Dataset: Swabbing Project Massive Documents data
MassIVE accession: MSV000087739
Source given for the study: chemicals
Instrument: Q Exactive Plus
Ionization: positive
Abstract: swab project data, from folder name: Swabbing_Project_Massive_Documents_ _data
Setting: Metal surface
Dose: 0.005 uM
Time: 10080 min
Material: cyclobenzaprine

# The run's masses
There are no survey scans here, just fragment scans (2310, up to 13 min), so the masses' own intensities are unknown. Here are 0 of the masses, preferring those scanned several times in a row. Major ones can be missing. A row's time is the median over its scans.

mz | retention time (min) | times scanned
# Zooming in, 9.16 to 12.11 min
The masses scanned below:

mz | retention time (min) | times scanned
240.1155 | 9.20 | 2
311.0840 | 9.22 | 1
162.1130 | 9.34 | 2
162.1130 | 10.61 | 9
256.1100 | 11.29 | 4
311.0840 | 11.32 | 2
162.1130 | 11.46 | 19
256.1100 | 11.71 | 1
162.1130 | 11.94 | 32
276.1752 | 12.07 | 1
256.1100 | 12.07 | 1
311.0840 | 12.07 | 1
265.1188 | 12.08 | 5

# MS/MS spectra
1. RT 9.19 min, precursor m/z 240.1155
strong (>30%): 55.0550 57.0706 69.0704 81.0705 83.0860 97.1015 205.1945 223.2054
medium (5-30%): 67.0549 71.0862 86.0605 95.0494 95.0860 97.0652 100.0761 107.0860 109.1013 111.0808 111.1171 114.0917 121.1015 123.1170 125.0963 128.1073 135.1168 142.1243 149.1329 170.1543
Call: Best ion formula, uncertain: C13H19ClNO+. Estimated probability 0.53.
Annotated peaks: 149.1329 C11H17+ | 135.1168 C10H15+ | 128.1073 C7H14NO+ | 125.0963 C8H13O+ | 123.1170 C9H15+ | 121.1015 C9H13+ | 114.0917 C6H12NO+ | 111.1171 C8H15+ | 111.0808 C7H11O+ | 109.1013 C8H13+ | 107.0860 C8H11+ | 100.0761 C5H10NO+ | 97.1015 C7H13+ | 97.0652 C6H9O+ | 95.0860 C7H11+ | 95.0494 C6H7O+ | 86.0605 C4H8NO+ | 83.0860 C6H11+ | 81.0705 C6H9+ | 71.0862 C5H11+ | 69.0704 C5H9+ | 67.0549 C5H7+ | 57.0706 C4H9+ | 55.0550 C4H7+

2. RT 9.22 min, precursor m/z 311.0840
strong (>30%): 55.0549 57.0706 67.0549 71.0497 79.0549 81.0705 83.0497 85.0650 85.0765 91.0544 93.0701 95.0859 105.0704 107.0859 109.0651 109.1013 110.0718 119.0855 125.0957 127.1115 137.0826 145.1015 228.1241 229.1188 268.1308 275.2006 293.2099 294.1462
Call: Ranked ion formulas (unconfirmed): C18H16O3P+ 0.53; C19H16ClO2+ 0.16. Top candidate: [M+H]+ of C18H15O3P. Under C18H16O3P+: peaks explained: 119.0855 C9H11+, 107.0859 C8H11+, 105.0704 C8H9+, 93.0701 C7H9+, 91.0544 C7H7+, 81.0705 C6H9+, 79.0549 C6H7+, 67.0549 C5H7+, 57.0706 C4H9+, 55.0549 C4H7+.

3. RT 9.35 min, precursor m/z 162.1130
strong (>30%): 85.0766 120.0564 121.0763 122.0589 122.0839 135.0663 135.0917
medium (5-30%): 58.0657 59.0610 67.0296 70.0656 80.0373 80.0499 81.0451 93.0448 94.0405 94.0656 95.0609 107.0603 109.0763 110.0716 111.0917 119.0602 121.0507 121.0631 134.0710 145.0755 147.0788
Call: The ion is C7H16NO3+. This scan alone may not settle the call.

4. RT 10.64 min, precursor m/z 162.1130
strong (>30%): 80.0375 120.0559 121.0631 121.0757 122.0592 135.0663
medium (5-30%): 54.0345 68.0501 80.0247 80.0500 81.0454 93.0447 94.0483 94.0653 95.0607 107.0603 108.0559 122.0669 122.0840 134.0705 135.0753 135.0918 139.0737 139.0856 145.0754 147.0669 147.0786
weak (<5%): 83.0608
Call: The ion is C7H16NO3+. This scan alone may not settle the call. Much of the strong signal is not assigned to this ion.

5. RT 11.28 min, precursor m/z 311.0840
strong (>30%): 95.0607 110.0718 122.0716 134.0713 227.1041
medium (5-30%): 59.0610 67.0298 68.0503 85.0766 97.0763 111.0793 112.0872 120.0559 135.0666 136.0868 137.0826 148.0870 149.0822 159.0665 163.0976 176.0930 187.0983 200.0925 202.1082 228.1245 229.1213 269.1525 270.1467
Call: Small ions: 97.0763 C5H9N2+, 95.0607 C5H7N2+, 85.0766 C4H9N2+, 68.0503 C4H6N+, 67.0298 C3H3N2+, 59.0610 C2H7N2+.

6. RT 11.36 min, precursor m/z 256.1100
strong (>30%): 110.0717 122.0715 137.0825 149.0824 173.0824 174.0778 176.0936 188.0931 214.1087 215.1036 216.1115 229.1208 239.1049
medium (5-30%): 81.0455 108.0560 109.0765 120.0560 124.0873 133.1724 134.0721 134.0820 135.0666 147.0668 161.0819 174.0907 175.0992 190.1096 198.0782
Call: Likely magnesium adduct ion: MgC18H16+. Estimated probability 0.51.

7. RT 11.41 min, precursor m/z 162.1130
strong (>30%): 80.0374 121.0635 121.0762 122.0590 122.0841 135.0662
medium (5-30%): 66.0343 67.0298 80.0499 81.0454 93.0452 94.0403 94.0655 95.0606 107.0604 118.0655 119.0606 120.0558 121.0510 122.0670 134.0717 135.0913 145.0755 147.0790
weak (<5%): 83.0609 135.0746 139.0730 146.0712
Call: Best ion formula, uncertain: C7H16NO3+. The call may need more than this one scan. Much of the strong signal is not assigned to this ion.

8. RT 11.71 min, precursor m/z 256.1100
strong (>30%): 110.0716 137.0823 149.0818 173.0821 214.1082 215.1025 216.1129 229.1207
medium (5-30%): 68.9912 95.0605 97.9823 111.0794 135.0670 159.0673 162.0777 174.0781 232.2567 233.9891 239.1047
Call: Likely magnesium adduct ion: MgC18H16+. Estimated probability 0.51.

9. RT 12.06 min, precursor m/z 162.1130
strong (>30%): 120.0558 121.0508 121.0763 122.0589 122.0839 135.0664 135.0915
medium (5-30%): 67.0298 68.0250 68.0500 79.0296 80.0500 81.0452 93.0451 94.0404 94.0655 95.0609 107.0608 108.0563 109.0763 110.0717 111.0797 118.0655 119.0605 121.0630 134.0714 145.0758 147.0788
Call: The ion is C7H16NO3+. This scan alone may not settle the call.

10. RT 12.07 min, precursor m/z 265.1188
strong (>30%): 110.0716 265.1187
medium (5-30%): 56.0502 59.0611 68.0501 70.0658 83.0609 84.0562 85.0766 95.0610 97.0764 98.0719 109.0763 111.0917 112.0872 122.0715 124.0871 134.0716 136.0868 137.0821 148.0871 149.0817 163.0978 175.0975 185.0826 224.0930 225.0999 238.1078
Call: Best ion formula, uncertain: C13H17N2O4+. This scan alone may not settle the call. Estimated probability 0.85.
Annotated peaks: 265.1187 C13H17N2O4+ (precursor) | 238.1078 C12H16NO4+ | 225.0999 C11H15NO4+• | 224.0930 C11H14NO4+ | 185.0826 C12H11NO+• | 149.0817 C6H13O4+ | 137.0821 C5H13O4+ | 134.0716 C9H10O+• | 111.0917 C6H11N2+ | 109.0763 C6H9N2+ | 97.0764 C5H9N2+ | 95.0610 C5H7N2+ | 85.0766 C4H9N2+ | 83.0609 C4H7N2+ | 70.0658 C4H8N+ | 68.0501 C4H6N+ | 59.0611 C2H7N2+ | 56.0502 C3H6N+

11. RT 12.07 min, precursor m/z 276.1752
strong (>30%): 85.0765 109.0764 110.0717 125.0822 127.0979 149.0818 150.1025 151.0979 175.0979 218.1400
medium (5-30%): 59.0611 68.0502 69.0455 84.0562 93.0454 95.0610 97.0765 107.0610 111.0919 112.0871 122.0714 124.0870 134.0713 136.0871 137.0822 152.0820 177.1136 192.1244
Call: Small ions: 111.0919 C6H11N2+, 97.0765 C5H9N2+, 85.0765 C4H9N2+, 69.0455 C3H5N2+, 68.0502 C4H6N+, 59.0611 C2H7N2+.

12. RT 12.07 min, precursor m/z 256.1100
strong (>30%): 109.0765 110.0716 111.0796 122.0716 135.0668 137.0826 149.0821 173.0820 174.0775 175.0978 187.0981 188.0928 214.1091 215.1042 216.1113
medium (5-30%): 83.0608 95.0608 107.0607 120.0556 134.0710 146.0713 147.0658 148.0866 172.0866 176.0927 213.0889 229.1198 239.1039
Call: Likely magnesium adduct ion: MgC18H16+. Estimated probability 0.51.

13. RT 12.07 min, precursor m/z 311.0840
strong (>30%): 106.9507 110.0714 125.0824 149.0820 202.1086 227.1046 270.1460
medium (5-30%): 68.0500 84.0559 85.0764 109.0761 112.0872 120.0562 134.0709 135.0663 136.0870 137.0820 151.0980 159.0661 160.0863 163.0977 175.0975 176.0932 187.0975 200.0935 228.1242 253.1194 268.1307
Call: Small ions: 134.0709 C7H8N3+, 109.0761 C6H9N2+, 85.0764 C4H9N2+, 68.0500 C4H6N+.

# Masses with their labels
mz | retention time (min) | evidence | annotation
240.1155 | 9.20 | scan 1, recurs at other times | tentatively C13H19ClNO+ (perhaps background, or a peak's tail)
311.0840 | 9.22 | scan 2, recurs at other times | unknown (perhaps background, or a peak's tail)
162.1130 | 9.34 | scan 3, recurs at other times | probably C7H16NO3+ (perhaps background, or a peak's tail)
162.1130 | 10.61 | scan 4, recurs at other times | probably C7H16NO3+ (the spectrum may be mixed) (perhaps background, or a peak's tail)
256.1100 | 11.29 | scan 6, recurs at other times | probably a magnesium adduct ion (perhaps background, or a peak's tail)
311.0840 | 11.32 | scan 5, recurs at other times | unknown (perhaps background, or a peak's tail)
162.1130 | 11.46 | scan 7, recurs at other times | tentatively C7H16NO3+ (the spectrum may be mixed) (perhaps background, or a peak's tail)
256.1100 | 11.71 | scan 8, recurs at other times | probably a magnesium adduct ion (perhaps background, or a peak's tail)
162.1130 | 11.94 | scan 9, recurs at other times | probably C7H16NO3+ (perhaps background, or a peak's tail)
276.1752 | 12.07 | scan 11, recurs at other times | unknown (perhaps background, or a peak's tail)
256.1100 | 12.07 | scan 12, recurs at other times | probably a magnesium adduct ion (perhaps background, or a peak's tail)
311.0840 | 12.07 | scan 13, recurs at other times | unknown (perhaps background, or a peak's tail)
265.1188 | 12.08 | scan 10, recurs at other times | tentatively C13H17N2O4+ (perhaps background, or a peak's tail)